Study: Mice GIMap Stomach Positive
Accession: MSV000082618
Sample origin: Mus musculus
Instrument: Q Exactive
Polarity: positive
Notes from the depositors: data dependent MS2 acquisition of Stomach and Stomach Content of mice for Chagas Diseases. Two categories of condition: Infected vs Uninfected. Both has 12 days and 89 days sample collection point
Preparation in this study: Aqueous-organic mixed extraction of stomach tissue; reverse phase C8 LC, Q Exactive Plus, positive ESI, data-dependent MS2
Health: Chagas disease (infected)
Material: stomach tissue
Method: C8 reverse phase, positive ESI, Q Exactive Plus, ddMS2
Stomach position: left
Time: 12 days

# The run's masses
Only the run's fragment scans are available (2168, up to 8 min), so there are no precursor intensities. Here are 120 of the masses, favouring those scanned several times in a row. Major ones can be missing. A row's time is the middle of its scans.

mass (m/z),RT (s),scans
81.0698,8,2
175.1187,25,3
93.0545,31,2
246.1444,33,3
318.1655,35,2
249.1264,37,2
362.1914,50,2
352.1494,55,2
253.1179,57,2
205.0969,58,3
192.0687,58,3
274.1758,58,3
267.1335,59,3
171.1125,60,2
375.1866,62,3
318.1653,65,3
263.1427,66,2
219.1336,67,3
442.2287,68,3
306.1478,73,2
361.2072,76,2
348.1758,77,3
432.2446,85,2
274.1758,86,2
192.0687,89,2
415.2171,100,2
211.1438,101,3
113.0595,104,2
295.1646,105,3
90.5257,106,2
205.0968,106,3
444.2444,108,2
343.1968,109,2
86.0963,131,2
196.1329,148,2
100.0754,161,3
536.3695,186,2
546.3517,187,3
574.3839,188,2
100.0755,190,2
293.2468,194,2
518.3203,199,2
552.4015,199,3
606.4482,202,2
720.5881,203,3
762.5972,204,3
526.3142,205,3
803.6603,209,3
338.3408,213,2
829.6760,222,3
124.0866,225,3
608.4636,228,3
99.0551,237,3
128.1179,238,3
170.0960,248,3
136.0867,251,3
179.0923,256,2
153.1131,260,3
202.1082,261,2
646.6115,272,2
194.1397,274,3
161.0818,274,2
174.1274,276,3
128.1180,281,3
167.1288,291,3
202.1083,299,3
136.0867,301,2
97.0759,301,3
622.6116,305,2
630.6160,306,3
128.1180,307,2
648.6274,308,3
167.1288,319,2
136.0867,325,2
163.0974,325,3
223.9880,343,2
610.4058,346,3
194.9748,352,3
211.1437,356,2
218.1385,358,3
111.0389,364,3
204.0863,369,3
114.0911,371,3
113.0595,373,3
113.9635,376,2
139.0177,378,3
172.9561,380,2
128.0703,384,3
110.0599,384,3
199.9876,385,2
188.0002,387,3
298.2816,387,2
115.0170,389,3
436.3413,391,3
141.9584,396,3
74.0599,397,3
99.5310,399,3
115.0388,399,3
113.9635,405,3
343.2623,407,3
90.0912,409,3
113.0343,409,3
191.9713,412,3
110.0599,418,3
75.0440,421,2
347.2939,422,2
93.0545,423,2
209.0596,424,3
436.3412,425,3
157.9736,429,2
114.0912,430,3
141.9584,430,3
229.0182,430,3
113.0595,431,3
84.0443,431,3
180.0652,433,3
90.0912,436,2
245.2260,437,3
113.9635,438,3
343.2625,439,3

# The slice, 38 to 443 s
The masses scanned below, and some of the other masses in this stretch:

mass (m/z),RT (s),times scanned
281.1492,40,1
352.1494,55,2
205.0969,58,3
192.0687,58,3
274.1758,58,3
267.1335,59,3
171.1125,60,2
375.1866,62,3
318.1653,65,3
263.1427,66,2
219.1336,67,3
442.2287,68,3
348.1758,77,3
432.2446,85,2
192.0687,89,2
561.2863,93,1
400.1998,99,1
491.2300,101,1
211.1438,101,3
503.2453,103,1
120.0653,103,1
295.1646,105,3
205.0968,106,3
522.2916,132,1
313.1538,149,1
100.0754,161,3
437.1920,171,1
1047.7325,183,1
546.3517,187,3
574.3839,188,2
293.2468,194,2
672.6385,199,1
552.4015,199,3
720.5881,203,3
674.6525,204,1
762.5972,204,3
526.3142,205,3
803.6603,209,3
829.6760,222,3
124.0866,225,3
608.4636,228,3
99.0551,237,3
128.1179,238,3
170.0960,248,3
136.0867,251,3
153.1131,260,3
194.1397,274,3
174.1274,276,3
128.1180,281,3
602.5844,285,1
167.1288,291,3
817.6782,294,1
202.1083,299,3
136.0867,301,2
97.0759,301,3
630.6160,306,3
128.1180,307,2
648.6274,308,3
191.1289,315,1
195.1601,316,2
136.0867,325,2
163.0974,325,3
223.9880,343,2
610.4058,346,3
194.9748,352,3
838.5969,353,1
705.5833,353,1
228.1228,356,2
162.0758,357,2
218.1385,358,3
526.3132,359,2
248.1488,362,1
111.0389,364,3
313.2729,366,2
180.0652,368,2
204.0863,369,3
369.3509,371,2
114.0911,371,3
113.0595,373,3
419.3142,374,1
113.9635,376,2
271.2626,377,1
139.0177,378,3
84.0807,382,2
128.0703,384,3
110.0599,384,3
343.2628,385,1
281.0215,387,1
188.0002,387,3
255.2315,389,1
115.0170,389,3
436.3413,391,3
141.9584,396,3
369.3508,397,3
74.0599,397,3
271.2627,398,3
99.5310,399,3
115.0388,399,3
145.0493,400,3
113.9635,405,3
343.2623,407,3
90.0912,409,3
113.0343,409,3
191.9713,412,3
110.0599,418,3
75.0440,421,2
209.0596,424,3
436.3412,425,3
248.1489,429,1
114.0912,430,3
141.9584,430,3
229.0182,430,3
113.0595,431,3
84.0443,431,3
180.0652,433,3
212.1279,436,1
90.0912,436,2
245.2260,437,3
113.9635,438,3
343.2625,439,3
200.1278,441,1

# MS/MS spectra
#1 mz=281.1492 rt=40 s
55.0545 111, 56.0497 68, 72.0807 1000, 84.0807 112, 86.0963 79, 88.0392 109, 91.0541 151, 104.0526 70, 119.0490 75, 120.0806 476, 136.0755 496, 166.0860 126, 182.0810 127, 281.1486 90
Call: Likely Val-Tyr, CC(C)C(N)C(=O)NC(Cc1ccc(O)cc1)C(=O)O or a close isomer (C14H20N2O4, [M+H]+). Class: Carboxylic acids and derivatives.
Chance of each structure for C14H20N2O4 [M+H]+:
- Val-Tyr, CC(C)C(N)C(=O)NC(Cc1ccc(O)cc1)C(=O)O (23%)
- CCCC(N)C(=O)NC(Cc1ccc(O)cc1)C(=O)O (5%)
- other (72%)

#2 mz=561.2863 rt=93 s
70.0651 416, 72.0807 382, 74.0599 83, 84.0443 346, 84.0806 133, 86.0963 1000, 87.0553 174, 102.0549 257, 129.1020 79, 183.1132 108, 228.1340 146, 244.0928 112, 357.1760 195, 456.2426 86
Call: Best ion formula, uncertain: C23H41N6O10+. This ion alone may not settle the call.

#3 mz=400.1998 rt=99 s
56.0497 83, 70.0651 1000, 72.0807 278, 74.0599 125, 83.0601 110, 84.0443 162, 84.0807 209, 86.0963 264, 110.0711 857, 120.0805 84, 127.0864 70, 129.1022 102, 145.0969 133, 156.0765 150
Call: Small ions: 110.0711 C5H8N3+, 86.0963 C5H12N+, 84.0807 C5H10N+, 72.0807 C4H10N+, 70.0651 C4H8N+. No formula scored well. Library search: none.

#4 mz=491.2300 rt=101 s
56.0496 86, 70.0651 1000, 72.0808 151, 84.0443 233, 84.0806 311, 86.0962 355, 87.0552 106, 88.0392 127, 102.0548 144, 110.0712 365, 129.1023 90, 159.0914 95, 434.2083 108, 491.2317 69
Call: Small ions: 110.0712 C5H8N3+, 86.0962 C5H12N+, 84.0806 C5H10N+, 84.0443 C4H6NO+, 70.0651 C4H8N+. No formula scored well. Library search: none.

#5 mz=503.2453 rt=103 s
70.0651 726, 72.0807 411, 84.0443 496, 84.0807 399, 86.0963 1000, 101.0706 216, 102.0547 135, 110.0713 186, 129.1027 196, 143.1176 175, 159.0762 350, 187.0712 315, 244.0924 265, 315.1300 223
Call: Small ions: 86.0963 C5H12N+, 84.0807 C5H10N+, 84.0443 C4H6NO+, 72.0807 C4H10N+, 70.0651 C4H8N+. No formula scored well. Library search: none.

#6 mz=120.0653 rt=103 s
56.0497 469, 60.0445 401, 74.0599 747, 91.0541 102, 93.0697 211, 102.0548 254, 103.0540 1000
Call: Losses from the precursor: H2O to 102.0548, CH2O2 to 74.0599, C2H4O2 to 60.0445, CH2O2 + H2O to 56.0497. Fragments: 102.0548 C4H8NO2+, 74.0599 C3H8NO+, 60.0445 C2H6NO+, 56.0497 C3H6N+. C4H10NO3+; most likely C4H9NO3 as [M+H]+. No structure assigned.
Chance of each structure for C4H9NO3 [M+H]+:
- threonine, CC(O)C(N)C(=O)O (29%)
- O=C(O)CNCCO (7%)
- other (64%)

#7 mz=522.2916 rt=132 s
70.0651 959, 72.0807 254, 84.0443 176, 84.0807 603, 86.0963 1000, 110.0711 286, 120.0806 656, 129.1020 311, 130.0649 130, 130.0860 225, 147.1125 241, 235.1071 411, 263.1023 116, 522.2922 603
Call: Best ion formula, uncertain: C25H40N5O7+.

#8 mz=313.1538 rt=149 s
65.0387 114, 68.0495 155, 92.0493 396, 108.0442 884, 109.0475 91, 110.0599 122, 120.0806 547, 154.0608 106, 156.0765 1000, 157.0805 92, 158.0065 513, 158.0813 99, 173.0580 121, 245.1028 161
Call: Best ion formula, uncertain: C18H21N2O3+.
Chance of each structure for C18H20N2O3 [M+H]+:
- Phe-Phe, NC(Cc1ccccc1)C(=O)NC(Cc1ccccc1)C(=O)O (7%)
- Hostavin VSU P, CCOc1ccccc1NC(=O)C(=O)Nc1ccccc1CC (3%)
- other (90%)

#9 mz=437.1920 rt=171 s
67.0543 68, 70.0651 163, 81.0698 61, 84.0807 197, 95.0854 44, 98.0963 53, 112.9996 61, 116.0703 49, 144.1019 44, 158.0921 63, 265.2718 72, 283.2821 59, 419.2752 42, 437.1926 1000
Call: Small ions: 158.0921 C6H12N3O2+, 84.0807 C5H10N+, 81.0698 C6H9+, 70.0651 C4H8N+, 67.0543 C5H7+. No formula scored well. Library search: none.

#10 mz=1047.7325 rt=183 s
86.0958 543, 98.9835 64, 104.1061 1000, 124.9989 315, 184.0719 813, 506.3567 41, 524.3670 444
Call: Fragment formulas: 104.1061 C5H14NO+, 98.9835 H4O4P+, 86.0958 C5H12N+. The ion is C52H109N2O14P2+.

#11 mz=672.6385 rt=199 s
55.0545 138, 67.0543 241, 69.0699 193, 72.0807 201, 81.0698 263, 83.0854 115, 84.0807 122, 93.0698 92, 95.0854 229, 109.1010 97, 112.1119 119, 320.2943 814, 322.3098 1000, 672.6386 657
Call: Fragments: 322.3098 C21H40NO+, 320.2943 C21H38NO+, 81.0698 C6H9+, 67.0543 C5H7+. Best ion formula, uncertain: C43H82N3O2+.
Chance of each structure for C43H81N3O2 [M+H]+:
- CCCCCC=CCC=CCCCCCCCC(=O)NCCCCNCCCNC(=O)CCCCCCCC=CCCCCCCCC (in silico) (19%)
- other (81%)

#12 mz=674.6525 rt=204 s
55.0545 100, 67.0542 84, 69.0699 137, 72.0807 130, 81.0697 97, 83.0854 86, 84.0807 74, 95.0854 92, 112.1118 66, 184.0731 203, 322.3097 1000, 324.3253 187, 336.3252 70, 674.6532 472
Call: Small ions: 95.0854 C7H11+, 81.0697 C6H9+, 72.0807 C4H10N+, 69.0699 C5H9+, 55.0545 C4H7+. Tentative formulas, best first: C43H84N3O2+, score 0.11. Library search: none.

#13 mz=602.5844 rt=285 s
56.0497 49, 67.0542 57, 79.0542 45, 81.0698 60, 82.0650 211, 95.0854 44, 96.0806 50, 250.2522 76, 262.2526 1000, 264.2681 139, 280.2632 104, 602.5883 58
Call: Tentatively the lipid Cer 40:2;O2 (C40H77NO3, [M+H-H2O]+).

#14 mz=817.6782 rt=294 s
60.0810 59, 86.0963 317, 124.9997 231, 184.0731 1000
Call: Small ions: 86.0963 C5H12N+, 60.0810 C3H10N+. No formula scored well. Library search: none.

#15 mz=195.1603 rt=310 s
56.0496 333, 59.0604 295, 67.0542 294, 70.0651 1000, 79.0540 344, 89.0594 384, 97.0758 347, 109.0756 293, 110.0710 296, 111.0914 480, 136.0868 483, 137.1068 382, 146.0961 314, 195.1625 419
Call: Best ion formula, uncertain: C10H19N4+.

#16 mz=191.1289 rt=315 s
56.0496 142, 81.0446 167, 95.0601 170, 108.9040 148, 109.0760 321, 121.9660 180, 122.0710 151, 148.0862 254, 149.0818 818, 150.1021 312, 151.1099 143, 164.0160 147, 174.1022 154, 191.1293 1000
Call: The ion is C10H15N4+.

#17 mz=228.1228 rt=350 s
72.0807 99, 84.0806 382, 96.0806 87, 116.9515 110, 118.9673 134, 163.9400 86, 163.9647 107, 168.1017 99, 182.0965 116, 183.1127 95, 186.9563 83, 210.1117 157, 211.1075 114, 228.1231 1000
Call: The ion is C11H18NO4+. This ion alone may not settle the call.

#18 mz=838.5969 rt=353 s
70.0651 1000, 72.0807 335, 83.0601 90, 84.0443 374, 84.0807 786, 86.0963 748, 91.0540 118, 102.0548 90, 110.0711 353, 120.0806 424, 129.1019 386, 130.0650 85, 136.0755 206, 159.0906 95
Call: Small ions: 129.1019 C6H13N2O+, 120.0806 C8H10N+, 86.0963 C5H12N+, 84.0807 C5H10N+, 70.0651 C4H8N+. No formula scored well. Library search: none.

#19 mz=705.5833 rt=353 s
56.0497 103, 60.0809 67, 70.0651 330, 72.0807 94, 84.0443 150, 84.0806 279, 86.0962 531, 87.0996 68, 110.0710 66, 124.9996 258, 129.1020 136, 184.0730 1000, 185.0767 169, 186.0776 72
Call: Small ions: 129.1020 C6H13N2O+, 86.0962 C5H12N+, 84.0806 C5H10N+, 84.0443 C4H6NO+, 70.0651 C4H8N+. No formula scored well. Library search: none.

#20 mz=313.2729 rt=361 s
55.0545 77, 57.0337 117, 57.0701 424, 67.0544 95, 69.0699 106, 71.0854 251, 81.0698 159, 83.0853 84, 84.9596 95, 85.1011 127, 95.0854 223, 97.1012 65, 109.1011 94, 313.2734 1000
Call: The ion is C19H37O3+.

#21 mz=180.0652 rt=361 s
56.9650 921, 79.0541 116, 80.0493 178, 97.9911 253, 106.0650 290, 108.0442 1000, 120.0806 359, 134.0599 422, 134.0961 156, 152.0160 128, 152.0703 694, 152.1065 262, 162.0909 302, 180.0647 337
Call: The ion is C9H10NO3+. This ion alone may not settle the call.

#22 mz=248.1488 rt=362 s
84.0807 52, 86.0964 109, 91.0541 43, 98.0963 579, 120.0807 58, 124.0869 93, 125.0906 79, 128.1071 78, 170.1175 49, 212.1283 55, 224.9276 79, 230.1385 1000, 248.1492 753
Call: C11H22NO5+; most likely C11H21NO5 as [M+H]+. No structure assigned.
Chance of each structure for C11H21NO5 [M+H]+:
- OCC1OC(O)(CN2CCCCC2)C(O)C1O (28%)
- 2-(piperidin-1-ylmethyl)oxane-2,3,4,5-tetrol, OC1COC(O)(CN2CCCCC2)C(O)C1O (12%)
- OCC1(O)OC(CN2CCCCC2)C(O)C1O (6%)
- OC1OC(CN2CCCCC2)C(O)C(O)C1O (in silico) (4%)
- other (50%)

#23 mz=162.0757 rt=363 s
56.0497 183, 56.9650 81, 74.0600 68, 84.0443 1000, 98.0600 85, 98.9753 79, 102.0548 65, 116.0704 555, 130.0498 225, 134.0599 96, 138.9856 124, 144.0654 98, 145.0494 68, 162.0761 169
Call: Formula C6H11NO4, ion [M+H]+. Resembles Glutamic acid gamma methyl ester (COC(=O)CCC(N)C(=O)O) but not peak for peak; possibly an isomer.

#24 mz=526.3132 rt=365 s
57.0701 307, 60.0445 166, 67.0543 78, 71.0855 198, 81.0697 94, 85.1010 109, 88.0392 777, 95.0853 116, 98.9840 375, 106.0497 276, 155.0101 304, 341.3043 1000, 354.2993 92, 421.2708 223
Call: [M+H]+ of LPS 18:0, C24H48NO9P.

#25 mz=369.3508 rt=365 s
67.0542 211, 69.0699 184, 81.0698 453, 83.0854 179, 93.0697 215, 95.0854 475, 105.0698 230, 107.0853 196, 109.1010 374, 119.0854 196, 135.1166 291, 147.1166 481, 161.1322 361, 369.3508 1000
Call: The ion is C27H45+.

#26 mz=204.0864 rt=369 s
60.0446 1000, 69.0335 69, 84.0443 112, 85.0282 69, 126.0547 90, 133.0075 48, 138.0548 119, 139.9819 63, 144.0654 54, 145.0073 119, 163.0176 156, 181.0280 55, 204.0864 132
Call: Fragments: 138.0548 C7H8NO2+, 126.0547 C6H8NO2+, 84.0443 C4H6NO+, 60.0446 C2H6NO+. The ion is C8H14NO5+.
Chance of each structure:
- N-Acetyl-glucopyranosylamine, CC(=O)NC1OC(CO)C(O)C(O)C1O as [M+H-H2O]+ (18%)
- N-acetylglucosamine, CC(=O)NC1C(O)OC(CO)C(O)C1O as [M+H-H2O]+ (6%)
- CC(=O)NC1C(O)C2COC(O2)C1O as [M+H]+ (6%)
- other (70%)

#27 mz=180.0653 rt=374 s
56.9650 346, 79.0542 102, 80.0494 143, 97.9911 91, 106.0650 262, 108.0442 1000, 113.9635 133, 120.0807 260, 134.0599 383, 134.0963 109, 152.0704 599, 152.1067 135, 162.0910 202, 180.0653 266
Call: The ion is C9H10NO3+.
Chance of each structure:
- alapyridaine, CC(C(=O)[O-])[n+]1cc(O)ccc1CO as [M+H-H2O]+ (4%)
- 2-[2-formyl-5-(hydroxymethyl)pyrrol-1-yl]propanoic acid, CC(C(=O)O)n1c(C=O)ccc1CO as [M+H-H2O]+ (in silico) (4%)
- CC1C(=O)OCc2ccc(C=O)n21 as [M+H]+ (3%)
- other (89%)

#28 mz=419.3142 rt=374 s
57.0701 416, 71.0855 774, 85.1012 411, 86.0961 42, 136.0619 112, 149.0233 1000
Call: Assigned ions: 149.0233 C8H5O3+, 71.0855 C5H11+. The ion is C26H43O4+.

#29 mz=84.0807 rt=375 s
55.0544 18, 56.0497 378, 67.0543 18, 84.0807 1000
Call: The ion is C5H10N+.
Chance of each structure:
- Prolinol, OCC1CCCN1 as [M+H-H2O]+ (21%)
- piperidin-3-ol, OC1CCCNC1 as [M+H-H2O]+ (10%)
- Tetrahydropyridine, C1=CNCCC1 as [M+H]+ (5%)
- other (64%)

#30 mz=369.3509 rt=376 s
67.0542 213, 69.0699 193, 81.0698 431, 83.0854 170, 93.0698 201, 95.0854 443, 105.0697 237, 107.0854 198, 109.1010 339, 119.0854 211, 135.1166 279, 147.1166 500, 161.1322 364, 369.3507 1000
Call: The ion is C27H45+.

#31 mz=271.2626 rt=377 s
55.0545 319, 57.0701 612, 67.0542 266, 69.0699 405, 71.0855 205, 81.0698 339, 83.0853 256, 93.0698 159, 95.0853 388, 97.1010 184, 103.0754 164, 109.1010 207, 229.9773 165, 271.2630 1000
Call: C17H35O2+; most likely C17H34O2 as [M+H]+. No structure assigned.

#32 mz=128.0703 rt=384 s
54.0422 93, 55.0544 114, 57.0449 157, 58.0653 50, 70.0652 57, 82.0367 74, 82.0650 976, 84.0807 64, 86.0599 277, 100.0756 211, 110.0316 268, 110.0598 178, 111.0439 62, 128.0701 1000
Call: The ion is C6H10NO2+.

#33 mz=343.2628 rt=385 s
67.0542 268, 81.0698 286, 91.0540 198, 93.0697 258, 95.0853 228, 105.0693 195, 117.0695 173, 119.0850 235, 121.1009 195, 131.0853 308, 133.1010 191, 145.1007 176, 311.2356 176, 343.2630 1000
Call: The ion is C23H35O2+.

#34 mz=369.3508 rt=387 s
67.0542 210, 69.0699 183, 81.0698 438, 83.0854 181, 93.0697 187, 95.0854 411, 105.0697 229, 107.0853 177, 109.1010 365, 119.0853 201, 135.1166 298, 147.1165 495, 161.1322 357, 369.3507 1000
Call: Assigned product ions: 147.1165 C11H15+, 95.0854 C7H11+, 81.0698 C6H9+. The ion is C27H45+.

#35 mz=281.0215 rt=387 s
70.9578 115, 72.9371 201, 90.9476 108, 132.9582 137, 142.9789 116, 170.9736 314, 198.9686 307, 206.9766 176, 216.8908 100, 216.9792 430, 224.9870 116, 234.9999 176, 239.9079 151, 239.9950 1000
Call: Reads as inorganic or metal-containing ion.

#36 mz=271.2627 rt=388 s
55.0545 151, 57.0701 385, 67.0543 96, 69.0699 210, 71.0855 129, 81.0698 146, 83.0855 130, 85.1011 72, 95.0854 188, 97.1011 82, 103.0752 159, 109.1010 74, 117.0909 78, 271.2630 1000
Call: Fragments: 103.0752 C5H11O2+, 95.0854 C7H11+, 69.0699 C5H9+, 57.0701 C4H9+. C17H35O2+; most likely C17H34O2 as [M+H]+. No structure assigned.

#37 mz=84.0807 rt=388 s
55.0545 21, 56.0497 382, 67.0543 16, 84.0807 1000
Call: Fragments: 67.0543 C5H7+, 56.0497 C3H6N+, 55.0545 C4H7+. The ion is C5H10N+.

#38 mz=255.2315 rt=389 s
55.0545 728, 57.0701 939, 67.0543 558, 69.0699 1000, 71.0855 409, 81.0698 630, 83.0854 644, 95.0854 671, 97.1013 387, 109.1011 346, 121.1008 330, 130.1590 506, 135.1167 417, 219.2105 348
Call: Assigned ions: 69.0699 C5H9+, 57.0701 C4H9+. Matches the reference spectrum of FA 16:1: C16H30O2, ion [M+H]+.

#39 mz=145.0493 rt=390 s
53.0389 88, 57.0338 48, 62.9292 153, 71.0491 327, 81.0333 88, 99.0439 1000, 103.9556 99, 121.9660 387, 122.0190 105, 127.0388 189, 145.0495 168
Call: Fragment formulas: 99.0439 C5H7O2+, 71.0491 C4H7O+. The ion is C6H9O4+. May be an in-source fragment.

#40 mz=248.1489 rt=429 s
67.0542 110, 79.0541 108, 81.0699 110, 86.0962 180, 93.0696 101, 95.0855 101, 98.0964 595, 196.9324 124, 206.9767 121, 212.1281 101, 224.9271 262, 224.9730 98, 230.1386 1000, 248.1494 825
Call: Assigned product ions: 230.1386 C11H20NO4+, 98.0964 C6H12N+, 86.0962 C5H12N+, 81.0699 C6H9+. C11H22NO5+; most likely C11H21NO5 as [M+H]+. No structure assigned.
Chance of each structure for C11H21NO5 [M+H]+:
- OCC1OC(O)(CN2CCCCC2)C(O)C1O (28%)
- 2-(piperidin-1-ylmethyl)oxane-2,3,4,5-tetrol, OC1COC(O)(CN2CCCCC2)C(O)C1O (12%)
- OCC1(O)OC(CN2CCCCC2)C(O)C1O (6%)
- OC1OC(CN2CCCCC2)C(O)C(O)C1O (in silico) (4%)
- other (50%)

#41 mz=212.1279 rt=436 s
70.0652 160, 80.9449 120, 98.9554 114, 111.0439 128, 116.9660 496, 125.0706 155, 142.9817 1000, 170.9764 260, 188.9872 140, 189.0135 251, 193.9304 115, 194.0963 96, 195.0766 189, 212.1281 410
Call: The ion is C11H18NO3+. This ion alone may not settle the call. Some main peaks are unassigned, so the spectrum may be mixed.

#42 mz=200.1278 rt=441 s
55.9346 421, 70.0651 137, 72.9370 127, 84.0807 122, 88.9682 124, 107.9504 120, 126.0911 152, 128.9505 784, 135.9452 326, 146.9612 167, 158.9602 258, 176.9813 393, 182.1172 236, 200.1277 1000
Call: Losses from the precursor: H2O to 182.1172. The ion is C10H18NO3+. May be an in-source fragment. Some main peaks are unassigned, so the spectrum may be mixed.

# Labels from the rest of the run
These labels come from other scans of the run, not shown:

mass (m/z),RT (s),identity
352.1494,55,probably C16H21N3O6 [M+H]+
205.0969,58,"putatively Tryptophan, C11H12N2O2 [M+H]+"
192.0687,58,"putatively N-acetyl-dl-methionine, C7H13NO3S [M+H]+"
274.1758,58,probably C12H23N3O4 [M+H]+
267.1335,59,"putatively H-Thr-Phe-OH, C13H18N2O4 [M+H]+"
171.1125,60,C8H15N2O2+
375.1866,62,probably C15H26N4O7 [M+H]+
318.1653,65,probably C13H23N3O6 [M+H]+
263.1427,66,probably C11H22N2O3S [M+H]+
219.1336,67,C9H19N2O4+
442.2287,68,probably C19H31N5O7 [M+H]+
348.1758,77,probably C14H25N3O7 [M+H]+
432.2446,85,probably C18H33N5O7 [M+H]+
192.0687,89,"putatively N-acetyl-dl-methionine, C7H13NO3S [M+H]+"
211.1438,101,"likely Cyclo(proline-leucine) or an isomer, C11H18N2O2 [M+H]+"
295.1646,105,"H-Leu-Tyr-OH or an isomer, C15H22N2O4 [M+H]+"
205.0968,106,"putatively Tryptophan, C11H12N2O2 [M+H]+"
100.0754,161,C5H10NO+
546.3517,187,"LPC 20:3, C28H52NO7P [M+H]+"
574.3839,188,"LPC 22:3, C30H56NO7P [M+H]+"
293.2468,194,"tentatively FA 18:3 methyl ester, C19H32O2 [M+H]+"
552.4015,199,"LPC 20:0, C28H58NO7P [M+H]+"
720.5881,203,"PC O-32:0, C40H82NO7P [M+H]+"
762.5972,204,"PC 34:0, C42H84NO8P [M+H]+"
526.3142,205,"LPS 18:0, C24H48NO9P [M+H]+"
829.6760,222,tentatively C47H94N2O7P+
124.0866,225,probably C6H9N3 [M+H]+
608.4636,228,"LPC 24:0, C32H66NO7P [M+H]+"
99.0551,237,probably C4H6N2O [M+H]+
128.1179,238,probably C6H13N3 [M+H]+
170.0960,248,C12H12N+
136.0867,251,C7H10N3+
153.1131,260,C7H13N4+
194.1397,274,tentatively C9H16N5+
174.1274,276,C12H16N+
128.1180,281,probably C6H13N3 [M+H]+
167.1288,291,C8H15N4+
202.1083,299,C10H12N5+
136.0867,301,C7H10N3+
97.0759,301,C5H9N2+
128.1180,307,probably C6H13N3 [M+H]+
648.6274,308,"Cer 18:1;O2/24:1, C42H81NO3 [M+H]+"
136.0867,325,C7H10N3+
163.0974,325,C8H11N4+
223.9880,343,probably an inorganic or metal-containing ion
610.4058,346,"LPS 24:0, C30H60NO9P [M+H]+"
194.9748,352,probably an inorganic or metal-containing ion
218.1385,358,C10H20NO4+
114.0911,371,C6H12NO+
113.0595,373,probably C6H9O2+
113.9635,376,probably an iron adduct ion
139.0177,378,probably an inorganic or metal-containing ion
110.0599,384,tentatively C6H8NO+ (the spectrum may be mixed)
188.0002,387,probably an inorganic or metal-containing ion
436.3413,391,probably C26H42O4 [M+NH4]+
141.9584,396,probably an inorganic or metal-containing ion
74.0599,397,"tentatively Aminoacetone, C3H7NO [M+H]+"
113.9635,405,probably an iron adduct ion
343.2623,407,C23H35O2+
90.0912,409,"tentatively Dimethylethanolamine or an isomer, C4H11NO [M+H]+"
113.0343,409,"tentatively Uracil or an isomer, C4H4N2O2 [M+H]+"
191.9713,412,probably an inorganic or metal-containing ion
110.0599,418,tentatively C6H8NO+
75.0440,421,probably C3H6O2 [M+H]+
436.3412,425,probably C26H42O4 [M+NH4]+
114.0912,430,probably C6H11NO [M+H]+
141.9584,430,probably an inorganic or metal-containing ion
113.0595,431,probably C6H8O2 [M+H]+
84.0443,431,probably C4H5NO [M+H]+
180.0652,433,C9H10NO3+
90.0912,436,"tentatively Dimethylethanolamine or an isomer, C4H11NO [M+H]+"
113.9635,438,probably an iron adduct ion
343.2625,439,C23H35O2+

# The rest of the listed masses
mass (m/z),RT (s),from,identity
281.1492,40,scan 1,"likely Val-Tyr or an isomer, C14H20N2O4 [M+H]+"
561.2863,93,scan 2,tentatively C23H41N6O10+
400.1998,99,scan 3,unlabelled
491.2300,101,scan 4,unlabelled
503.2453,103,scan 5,unlabelled
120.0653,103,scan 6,probably C4H9NO3 [M+H]+
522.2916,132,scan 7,tentatively C25H40N5O7+
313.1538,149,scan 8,tentatively C18H21N2O3+
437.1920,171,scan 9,unlabelled
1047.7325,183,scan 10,C52H109N2O14P2+
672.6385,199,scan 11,tentatively C43H82N3O2+
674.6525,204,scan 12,unlabelled
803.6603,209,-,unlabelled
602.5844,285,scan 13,"tentatively Cer 40:2;O2, C40H77NO3 [M+H-H2O]+"
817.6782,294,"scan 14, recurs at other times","unlabelled (perhaps background, or a peak's tail)"
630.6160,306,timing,probably [M+H-H2O]+ of the molecule that gives 648.6274 (Cer 18:1;O2/24:1)
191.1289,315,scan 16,C10H15N4+
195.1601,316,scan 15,tentatively C10H19N4+
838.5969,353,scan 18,unlabelled
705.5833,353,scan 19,unlabelled
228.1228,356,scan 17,probably C11H18NO4+
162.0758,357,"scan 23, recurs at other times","tentatively Glutamic acid gamma methyl ester or an isomer, C6H11NO4 [M+H]+ (perhaps background, or a peak's tail)"
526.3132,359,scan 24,"LPS 18:0, C24H48NO9P [M+H]+"
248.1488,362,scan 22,probably C11H21NO5 [M+H]+
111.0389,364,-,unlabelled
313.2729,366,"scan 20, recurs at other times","C19H37O3+ (perhaps background, or a peak's tail)"
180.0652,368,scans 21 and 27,probably C9H10NO3+
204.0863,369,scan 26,C8H14NO5+
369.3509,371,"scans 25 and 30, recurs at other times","C27H45+ (perhaps background, or a peak's tail)"
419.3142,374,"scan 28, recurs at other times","C26H43O4+ (perhaps background, or a peak's tail)"
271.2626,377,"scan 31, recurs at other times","probably C17H34O2 [M+H]+ (perhaps background, or a peak's tail)"
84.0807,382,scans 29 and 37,C5H10N+
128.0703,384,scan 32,C6H10NO2+
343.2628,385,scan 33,C23H35O2+
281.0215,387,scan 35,probably an inorganic or metal-containing ion
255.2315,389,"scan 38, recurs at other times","putatively FA 16:1, C16H30O2 [M+H]+ (perhaps background, or a peak's tail)"
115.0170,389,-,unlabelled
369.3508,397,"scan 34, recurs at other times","C27H45+ (perhaps background, or a peak's tail)"
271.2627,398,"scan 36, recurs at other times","probably C17H34O2 [M+H]+ (perhaps background, or a peak's tail)"
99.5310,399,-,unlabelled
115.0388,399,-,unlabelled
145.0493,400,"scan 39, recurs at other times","C6H9O4+ (perhaps background, or a peak's tail)"
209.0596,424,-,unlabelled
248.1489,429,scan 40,probably C11H21NO5 [M+H]+
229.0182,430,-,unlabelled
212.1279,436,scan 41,probably C11H18NO3+ (the spectrum may be mixed)
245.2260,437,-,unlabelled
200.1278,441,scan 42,probably C10H18NO3+ (the spectrum may be mixed)

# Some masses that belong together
- At 308 s, 2 masses probably come from one molecule, Cer 18:1;O2/24:1 (C42H81NO3): 648.6274 [M+H]+ and 630.6160 [M+H-H2O]+.